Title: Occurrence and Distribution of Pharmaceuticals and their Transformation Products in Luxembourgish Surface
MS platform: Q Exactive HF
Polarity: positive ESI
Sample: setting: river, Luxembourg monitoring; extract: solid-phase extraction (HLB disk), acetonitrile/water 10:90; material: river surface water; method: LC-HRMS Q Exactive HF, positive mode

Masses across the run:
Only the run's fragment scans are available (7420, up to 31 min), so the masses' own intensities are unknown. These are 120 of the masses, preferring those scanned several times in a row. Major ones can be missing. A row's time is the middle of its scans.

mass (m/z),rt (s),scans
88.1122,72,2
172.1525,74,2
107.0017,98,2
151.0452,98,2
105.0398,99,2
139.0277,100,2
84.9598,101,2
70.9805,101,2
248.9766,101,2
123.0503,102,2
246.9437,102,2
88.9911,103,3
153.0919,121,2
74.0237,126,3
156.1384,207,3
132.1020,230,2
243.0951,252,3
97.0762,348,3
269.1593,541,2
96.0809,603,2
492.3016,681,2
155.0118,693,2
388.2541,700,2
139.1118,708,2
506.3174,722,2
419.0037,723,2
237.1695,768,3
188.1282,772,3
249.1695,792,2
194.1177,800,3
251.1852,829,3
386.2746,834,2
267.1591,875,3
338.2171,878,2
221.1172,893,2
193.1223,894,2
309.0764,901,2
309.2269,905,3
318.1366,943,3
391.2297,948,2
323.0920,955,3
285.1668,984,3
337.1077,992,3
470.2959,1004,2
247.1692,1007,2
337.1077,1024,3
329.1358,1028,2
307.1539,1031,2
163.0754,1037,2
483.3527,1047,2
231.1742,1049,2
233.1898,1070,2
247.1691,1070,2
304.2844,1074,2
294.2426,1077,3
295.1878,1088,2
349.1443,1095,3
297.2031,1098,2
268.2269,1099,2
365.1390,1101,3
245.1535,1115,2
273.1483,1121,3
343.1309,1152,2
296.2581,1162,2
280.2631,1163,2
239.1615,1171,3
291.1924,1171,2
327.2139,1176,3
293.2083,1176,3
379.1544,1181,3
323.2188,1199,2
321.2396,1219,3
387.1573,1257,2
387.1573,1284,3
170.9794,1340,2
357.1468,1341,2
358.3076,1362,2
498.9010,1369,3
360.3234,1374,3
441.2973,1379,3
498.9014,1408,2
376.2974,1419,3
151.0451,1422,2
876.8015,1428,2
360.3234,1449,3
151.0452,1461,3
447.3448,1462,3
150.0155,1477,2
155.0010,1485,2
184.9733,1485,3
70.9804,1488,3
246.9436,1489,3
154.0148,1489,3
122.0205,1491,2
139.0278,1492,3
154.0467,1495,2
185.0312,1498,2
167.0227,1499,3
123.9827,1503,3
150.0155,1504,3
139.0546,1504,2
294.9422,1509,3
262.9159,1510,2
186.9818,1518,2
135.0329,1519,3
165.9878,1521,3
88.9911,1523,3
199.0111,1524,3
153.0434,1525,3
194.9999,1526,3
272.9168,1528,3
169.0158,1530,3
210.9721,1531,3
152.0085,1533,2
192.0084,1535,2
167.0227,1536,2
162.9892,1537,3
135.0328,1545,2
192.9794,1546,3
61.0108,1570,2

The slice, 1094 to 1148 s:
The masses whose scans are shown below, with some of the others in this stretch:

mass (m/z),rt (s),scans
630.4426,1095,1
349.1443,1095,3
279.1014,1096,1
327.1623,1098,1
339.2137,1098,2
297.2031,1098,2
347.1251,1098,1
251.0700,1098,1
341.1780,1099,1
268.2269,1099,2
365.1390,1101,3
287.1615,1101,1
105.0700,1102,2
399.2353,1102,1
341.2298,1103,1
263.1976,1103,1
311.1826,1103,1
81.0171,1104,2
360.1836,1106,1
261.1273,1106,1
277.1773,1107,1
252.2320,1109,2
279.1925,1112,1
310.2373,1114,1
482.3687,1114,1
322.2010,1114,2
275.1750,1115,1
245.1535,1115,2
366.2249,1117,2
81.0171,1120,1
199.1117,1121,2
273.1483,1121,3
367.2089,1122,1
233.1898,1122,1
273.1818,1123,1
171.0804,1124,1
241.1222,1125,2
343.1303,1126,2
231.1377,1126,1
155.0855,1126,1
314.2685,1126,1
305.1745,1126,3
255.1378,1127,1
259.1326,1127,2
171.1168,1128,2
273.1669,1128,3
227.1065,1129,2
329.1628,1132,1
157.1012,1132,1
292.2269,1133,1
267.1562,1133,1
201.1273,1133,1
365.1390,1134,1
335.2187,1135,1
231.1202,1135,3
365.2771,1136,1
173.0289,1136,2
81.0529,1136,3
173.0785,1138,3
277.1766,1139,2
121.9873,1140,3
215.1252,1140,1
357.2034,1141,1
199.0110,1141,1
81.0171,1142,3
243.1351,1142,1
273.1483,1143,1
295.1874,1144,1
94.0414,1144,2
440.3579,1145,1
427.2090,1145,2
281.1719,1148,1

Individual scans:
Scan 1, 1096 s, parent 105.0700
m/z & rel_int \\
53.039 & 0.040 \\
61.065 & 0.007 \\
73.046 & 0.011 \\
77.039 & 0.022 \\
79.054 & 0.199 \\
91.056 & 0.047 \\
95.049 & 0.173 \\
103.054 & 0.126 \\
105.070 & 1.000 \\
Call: Ion formula C8H9+; adduct and structure open.

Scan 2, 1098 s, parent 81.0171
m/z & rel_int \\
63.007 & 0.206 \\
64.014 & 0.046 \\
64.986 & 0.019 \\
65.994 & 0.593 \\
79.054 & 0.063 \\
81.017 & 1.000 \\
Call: Mass differences fit H2O to 63.007.

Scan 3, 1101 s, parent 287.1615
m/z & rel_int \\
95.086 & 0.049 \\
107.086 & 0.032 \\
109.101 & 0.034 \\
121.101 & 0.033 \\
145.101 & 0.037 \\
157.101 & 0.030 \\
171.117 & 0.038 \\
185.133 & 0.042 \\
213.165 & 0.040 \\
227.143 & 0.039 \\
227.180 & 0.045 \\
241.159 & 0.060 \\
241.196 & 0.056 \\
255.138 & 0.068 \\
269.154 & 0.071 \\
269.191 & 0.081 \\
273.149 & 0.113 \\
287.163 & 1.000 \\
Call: Ion formula C16H24NaO3+; adduct and structure open. This ion alone may not settle the call.
Peak assignments: 287.163 C16H24NaO3+ precursor | 227.143 C16H19O+ | 213.165 C16H21+ | 185.133 C14H17+ | 171.117 C13H15+ | 157.101 C12H13+ | 145.101 C11H13+ | 121.101 C9H13+ | 109.101 C8H13+ | 107.086 C8H11+ | 95.086 C7H11+

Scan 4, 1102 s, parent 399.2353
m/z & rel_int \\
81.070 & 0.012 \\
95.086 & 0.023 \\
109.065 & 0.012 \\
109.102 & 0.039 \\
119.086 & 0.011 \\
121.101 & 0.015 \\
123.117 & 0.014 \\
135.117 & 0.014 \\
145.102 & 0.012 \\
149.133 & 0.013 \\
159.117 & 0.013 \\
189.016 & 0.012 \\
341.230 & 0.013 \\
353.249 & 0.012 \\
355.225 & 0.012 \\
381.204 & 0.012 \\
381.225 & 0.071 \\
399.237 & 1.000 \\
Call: Mass differences fit H2O to 381.225. Fragments with one fitting formula: 159.117 C12H15+, 149.133 C11H17+, 145.102 C11H13+, 135.117 C10H15+, 123.117 C9H15+, 121.101 C9H13+, 119.086 C9H11+, 109.102 C8H13+, 109.065 C7H9O+, 95.086 C7H11+, 81.070 C6H9+. Tentative formulas, best first: C25H35O2S+ 0.48; C19H36NaO7+ 0.41.

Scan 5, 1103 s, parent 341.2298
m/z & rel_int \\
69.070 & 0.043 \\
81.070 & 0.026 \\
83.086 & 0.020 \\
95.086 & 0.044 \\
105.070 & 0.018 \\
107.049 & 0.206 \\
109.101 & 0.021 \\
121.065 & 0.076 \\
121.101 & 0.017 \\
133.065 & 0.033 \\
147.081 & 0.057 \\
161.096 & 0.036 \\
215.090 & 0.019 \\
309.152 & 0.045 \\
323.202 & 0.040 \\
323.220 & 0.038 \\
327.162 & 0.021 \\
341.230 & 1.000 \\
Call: Mass differences fit H2O to 323.220. Fragments with one fitting formula: 121.101 C9H13+, 121.065 C8H9O+, 109.101 C8H13+, 107.049 C7H7O+, 105.070 C8H9+, 95.086 C7H11+, 83.086 C6H11+, 81.070 C6H9+, 69.070 C5H9+. Tentative formulas, best first: C17H34NaO5+ 0.28. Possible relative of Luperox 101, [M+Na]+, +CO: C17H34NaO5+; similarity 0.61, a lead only.

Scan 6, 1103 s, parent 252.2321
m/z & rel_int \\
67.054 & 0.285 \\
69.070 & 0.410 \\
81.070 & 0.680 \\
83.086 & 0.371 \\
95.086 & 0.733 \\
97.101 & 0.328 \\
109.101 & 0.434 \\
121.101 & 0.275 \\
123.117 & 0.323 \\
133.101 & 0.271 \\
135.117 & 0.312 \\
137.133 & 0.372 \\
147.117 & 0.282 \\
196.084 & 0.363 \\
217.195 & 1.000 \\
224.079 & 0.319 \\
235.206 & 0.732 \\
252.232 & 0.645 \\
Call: Ion C16H30NO+, likely [M+H]+ of C16H29NO; structure open.
Peak assignments: 252.232 C16H30NO+ precursor | 235.206 C16H27O+ | 217.195 C16H25+ | 137.133 C10H17+ | 135.117 C10H15+ | 133.101 C10H13+ | 123.117 C9H15+ | 121.101 C9H13+ | 109.101 C8H13+ | 97.101 C7H13+ | 95.086 C7H11+ | 83.086 C6H11+ | 81.070 C6H9+ | 69.070 C5H9+ | 67.054 C5H7+

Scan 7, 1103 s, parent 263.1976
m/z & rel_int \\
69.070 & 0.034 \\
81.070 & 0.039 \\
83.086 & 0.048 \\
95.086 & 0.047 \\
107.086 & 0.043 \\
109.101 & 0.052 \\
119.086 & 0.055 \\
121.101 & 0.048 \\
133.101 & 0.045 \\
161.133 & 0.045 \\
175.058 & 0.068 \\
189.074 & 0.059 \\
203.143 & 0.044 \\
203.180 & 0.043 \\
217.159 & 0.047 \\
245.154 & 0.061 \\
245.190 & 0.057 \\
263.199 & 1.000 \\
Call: Ion formula probably C13H23N6+. This spectrum alone may not be enough to confirm it.

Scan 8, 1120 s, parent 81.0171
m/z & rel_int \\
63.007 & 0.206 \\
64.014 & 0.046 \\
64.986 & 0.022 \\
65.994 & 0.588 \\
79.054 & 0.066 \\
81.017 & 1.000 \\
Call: Mass differences fit H2O to 63.007.

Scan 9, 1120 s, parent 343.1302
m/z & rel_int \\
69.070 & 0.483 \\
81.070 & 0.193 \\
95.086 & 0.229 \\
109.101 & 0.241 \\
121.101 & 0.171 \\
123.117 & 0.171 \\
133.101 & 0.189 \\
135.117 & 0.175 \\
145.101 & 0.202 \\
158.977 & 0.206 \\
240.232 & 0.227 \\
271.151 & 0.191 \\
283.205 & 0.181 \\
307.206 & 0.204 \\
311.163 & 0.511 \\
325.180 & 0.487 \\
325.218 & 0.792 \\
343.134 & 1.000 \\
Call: Ion C18H24KO4+, likely [M+K]+ of C18H24O4; structure open. This ion alone may not settle the call.
Peak assignments: 343.134 C18H24KO4+ precursor | 145.101 C11H13+ | 135.117 C10H15+ | 133.101 C10H13+ | 123.117 C9H15+ | 121.101 C9H13+ | 109.101 C8H13+ | 95.086 C7H11+ | 81.070 C6H9+ | 69.070 C5H9+

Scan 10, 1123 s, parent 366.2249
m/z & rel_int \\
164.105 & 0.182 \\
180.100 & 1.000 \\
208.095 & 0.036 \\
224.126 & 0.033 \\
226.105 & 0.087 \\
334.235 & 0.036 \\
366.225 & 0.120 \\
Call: Ion formula probably C18H33NNaO5+.
Peak assignments: 366.225 C18H33NNaO5+ precursor | 226.105 C9H17NNaO4+ | 180.100 C8H15NNaO2+ | 164.105 C8H15NNaO+

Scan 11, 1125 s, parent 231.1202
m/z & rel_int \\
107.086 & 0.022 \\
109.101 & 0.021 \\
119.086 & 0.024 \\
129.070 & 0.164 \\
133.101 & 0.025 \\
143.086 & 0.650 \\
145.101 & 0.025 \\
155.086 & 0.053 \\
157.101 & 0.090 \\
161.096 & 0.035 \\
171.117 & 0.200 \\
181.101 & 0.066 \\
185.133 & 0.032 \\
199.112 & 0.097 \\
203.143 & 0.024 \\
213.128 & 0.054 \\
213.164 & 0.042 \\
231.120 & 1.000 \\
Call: Fragments with one fitting formula: 171.117 C13H15+, 157.101 C12H13+, 155.086 C12H11+, 143.086 C11H11+, 129.070 C10H9+. Tentative formulas, best first: C15H19S+ 0.43.

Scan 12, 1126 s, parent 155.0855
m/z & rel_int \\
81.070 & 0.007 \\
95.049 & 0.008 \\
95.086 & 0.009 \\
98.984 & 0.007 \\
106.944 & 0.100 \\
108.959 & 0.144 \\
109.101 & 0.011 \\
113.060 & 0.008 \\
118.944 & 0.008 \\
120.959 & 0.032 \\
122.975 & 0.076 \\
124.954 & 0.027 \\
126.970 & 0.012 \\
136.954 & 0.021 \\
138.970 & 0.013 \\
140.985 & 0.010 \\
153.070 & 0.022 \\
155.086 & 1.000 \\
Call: Ion formula probably C12H11+. May be an in-source fragment.

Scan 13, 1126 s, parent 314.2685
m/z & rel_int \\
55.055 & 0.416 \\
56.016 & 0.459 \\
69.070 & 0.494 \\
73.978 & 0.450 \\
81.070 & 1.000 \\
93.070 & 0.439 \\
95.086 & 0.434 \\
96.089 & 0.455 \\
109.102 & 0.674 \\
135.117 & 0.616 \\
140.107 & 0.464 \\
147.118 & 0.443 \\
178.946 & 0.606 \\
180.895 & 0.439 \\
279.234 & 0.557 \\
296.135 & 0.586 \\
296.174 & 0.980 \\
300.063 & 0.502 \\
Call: Ion formula C18H36NO3+; adduct and structure open.

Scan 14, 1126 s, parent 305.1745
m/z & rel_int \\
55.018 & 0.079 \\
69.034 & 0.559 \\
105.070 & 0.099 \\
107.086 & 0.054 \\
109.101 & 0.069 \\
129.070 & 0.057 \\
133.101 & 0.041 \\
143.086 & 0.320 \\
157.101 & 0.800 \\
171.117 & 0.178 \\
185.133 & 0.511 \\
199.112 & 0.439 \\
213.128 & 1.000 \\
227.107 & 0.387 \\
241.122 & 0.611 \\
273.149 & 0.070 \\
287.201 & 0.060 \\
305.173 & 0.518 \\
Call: Tentative formulas, best first: C18H25O4+ 0.84. If C18H25O4+: peaks explained: 273.149 C17H21O3+, 241.122 C16H17O2+, 227.107 C15H15O2+, 213.128 C15H17O+, 199.112 C14H15O+, 185.133 C14H17+, 171.117 C13H15+, 157.101 C12H13+, 143.086 C11H11+, 133.101 C10H13+, 129.070 C10H9+, 109.101 C8H13+, 107.086 C8H11+, 105.070 C8H9+, 69.034 C4H5O+, 55.018 C3H3O+.

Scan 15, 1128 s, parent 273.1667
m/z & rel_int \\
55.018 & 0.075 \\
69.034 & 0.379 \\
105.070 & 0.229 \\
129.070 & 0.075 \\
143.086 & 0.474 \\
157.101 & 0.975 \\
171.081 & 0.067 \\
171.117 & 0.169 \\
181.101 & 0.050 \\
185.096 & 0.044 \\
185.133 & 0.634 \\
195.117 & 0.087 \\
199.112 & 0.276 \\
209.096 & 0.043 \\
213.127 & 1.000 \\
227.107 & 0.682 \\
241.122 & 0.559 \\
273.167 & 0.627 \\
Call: Fragments with one fitting formula: 171.117 C13H15+, 157.101 C12H13+, 143.086 C11H11+, 129.070 C10H9+, 105.070 C8H9+, 69.034 C4H5O+, 55.018 C3H3O+.

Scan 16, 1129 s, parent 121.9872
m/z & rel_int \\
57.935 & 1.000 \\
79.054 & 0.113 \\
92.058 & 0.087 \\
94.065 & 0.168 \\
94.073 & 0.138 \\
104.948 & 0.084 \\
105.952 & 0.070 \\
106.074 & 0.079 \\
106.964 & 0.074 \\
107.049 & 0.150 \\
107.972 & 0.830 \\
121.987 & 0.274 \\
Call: Reads as inorganic or metal-containing ion. This scan alone may not settle the call.

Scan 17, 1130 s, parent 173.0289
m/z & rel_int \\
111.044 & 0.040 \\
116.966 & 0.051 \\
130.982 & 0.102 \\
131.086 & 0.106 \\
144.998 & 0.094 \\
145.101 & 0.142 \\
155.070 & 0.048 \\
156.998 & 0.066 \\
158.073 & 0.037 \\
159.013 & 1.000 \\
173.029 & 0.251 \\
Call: Mass differences fit C3H6 to 130.982.

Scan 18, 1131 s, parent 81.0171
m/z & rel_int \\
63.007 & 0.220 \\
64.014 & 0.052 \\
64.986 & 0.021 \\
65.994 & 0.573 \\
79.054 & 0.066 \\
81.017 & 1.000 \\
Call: Mass differences fit H2O to 63.007.

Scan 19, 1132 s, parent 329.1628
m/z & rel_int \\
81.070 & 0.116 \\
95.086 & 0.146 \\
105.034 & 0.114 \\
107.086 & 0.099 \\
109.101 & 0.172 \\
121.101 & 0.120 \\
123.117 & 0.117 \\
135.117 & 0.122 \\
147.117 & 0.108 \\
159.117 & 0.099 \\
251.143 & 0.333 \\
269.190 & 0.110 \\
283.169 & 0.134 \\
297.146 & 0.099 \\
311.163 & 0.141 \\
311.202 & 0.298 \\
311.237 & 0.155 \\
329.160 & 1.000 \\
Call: Fragments with one fitting formula: 159.117 C12H15+, 147.117 C11H15+, 135.117 C10H15+, 123.117 C9H15+, 121.101 C9H13+, 109.101 C8H13+, 107.086 C8H11+, 95.086 C7H11+, 81.070 C6H9+.

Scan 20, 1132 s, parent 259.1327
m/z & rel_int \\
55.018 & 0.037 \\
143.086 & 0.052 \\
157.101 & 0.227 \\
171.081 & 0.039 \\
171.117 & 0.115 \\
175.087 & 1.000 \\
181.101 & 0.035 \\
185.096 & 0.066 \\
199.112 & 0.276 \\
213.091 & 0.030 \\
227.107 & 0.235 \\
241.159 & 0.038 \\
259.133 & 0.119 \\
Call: Ion formula probably C16H19O3+.

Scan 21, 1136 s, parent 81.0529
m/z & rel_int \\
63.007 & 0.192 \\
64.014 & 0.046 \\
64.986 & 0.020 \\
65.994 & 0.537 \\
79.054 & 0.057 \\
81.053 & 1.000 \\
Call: Ion formula probably C5H6N+. What was isolated is the M+1 isotope of that ion.

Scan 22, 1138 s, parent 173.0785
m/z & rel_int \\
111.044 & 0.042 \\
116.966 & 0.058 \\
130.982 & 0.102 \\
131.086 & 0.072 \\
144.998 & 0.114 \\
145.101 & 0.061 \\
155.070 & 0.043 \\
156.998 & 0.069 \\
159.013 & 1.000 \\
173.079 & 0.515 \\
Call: Ion formula probably C6H14NaO4+. This ion alone may not settle the call. Much of the strong signal is not assigned to this ion.

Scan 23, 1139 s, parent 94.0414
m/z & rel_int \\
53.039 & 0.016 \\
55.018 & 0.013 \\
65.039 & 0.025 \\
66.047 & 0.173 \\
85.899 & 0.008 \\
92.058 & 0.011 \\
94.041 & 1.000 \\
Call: Mass differences fit CO to 66.047. Fragments with one fitting formula: 65.039 C5H5+, 55.018 C3H3O+, 53.039 C4H5+.

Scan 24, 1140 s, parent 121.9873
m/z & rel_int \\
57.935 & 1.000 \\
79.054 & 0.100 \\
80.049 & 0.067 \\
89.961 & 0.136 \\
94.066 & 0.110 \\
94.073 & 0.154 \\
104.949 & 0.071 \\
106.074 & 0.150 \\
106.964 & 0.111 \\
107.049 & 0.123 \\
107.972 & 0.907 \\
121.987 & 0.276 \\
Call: Reads as inorganic or metal-containing ion. This scan alone may not settle the call.

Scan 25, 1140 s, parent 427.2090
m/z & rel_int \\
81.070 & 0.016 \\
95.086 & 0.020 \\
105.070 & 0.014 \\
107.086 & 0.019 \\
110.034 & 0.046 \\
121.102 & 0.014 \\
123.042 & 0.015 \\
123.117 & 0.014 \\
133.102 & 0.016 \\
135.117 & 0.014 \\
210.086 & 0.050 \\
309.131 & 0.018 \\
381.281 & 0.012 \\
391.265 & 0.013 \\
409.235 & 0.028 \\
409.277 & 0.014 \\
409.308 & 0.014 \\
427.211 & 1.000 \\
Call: Ion C23H32NaO6+, likely [M+Na]+ of C23H32O6; structure open.
Peak assignments: 427.211 C23H32NaO6+ precursor | 309.131 C14H22NaO6+ | 135.117 C10H15+ | 133.102 C10H13+ | 123.117 C9H15+ | 123.042 C5H8NaO2+ | 121.102 C9H13+ | 107.086 C8H11+ | 105.070 C8H9+ | 95.086 C7H11+ | 81.070 C6H9+
Candidates for C23H32O6 [M+Na]+, with the chance of each: CC12CCC(=O)C=C1CCC1C2C(O)CC2(C)C1CCC21OCOC12COCO2: 0.07 | CC12CCC3C(CCC4(O)CC(O)CCC34O)C1(O)CCC2c1ccc(=O)oc1: 0.03 | none of these: 0.90

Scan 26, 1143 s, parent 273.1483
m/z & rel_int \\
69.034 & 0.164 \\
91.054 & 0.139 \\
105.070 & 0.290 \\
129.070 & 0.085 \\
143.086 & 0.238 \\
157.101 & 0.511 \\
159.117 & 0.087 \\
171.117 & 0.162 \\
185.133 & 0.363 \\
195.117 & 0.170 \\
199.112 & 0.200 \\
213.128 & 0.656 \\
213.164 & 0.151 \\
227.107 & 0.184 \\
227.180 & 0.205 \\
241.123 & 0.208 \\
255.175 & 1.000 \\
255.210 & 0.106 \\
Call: Ion formula C17H21O3+; adduct and structure open.
Peak assignments: 241.123 C16H17O2+ | 227.107 C15H15O2+ | 213.128 C15H17O+ | 199.112 C14H15O+ | 195.117 C15H15+ | 185.133 C14H17+ | 171.117 C13H15+ | 159.117 C12H15+ | 157.101 C12H13+ | 143.086 C11H11+ | 129.070 C10H9+ | 105.070 C8H9+ | 91.054 C7H7+ | 69.034 C4H5O+

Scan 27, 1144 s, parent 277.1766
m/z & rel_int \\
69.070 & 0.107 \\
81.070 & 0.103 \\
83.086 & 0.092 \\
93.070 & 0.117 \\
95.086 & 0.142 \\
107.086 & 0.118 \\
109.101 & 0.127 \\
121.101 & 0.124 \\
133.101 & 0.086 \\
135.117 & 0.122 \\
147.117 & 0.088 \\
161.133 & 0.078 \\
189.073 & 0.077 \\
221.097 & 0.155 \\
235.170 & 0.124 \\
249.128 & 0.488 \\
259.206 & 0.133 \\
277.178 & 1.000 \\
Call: Ion formula probably C15H26NaO3+. This scan alone may not settle the call.
Peak assignments: 277.178 C15H26NaO3+ precursor | 235.170 C15H23O2+ | 161.133 C12H17+ | 147.117 C11H15+ | 135.117 C10H15+ | 133.101 C10H13+ | 121.101 C9H13+ | 109.101 C8H13+ | 107.086 C8H11+ | 95.086 C7H11+ | 93.070 C7H9+ | 83.086 C6H11+ | 81.070 C6H9+ | 69.070 C5H9+

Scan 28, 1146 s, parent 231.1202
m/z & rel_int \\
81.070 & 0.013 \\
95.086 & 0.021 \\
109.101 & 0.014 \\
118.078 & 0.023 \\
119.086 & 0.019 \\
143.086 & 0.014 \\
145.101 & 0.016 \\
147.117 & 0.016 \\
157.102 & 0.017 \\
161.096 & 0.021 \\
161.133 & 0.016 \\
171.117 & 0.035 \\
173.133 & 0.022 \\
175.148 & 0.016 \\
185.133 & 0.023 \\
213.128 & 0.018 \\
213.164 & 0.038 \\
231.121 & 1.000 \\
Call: Fragments with one fitting formula: 173.133 C13H17+, 171.117 C13H15+, 157.102 C12H13+, 147.117 C11H15+, 145.101 C11H13+, 143.086 C11H11+, 119.086 C9H11+, 95.086 C7H11+, 81.070 C6H9+.

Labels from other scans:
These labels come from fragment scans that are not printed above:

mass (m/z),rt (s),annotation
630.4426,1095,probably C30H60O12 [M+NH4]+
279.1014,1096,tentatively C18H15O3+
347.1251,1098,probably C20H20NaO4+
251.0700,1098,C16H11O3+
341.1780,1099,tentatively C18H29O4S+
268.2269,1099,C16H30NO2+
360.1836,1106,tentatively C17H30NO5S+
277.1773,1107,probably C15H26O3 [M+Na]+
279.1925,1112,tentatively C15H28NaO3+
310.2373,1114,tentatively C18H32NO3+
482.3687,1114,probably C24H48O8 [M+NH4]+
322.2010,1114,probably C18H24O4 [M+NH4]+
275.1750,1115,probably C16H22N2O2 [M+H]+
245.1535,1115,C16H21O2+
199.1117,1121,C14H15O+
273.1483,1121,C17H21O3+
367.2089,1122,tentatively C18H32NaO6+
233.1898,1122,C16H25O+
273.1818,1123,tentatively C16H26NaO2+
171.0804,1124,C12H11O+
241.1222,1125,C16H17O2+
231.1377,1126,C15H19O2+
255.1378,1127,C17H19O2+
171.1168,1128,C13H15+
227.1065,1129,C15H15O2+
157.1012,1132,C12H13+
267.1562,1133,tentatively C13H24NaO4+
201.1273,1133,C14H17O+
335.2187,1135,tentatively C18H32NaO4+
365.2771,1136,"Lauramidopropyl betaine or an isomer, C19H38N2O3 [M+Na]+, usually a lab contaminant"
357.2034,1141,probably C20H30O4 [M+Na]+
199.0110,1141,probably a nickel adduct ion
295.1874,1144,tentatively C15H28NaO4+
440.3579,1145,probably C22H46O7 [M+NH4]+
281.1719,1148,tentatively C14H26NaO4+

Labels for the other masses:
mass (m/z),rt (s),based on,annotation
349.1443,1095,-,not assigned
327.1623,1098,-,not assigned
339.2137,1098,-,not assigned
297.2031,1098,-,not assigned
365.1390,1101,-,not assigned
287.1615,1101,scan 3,probably C16H24NaO3+
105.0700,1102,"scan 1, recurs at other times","probably C8H9+ (perhaps background, or a peak's tail)"
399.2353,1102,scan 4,not assigned
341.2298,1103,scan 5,not assigned
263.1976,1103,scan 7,tentatively C13H23N6+
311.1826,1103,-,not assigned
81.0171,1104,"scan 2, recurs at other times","not assigned (perhaps background, or a peak's tail)"
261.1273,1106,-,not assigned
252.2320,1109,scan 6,probably C16H29NO [M+H]+
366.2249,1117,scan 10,tentatively C18H33NNaO5+
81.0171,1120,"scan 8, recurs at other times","not assigned (perhaps background, or a peak's tail)"
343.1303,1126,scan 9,probably C18H24O4 [M+K]+
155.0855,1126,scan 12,tentatively C12H11+
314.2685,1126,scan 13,probably C18H36NO3+
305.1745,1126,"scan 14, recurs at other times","not assigned (perhaps background, or a peak's tail)"
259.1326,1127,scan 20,tentatively C16H19O3+
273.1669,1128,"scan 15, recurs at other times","not assigned (perhaps background, or a peak's tail)"
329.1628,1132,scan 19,not assigned
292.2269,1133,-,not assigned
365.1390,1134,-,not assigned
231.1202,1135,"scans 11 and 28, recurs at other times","not assigned (perhaps background, or a peak's tail)"
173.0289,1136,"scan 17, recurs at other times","not assigned (perhaps background, or a peak's tail)"
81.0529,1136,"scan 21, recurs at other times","perhaps an isotope peak of C5H6N+ (perhaps background, or a peak's tail)"
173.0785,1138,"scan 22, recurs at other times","tentatively C6H14NaO4+ (the spectrum may be mixed) (perhaps background, or a peak's tail)"
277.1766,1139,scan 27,tentatively C15H26NaO3+
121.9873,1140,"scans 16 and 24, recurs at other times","probably an inorganic or metal-containing ion (perhaps background, or a peak's tail)"
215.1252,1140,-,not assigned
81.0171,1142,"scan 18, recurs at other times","not assigned (perhaps background, or a peak's tail)"
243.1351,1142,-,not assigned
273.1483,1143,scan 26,C17H21O3+
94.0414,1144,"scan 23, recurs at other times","not assigned (perhaps background, or a peak's tail)"
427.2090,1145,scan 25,probably C23H32O6 [M+Na]+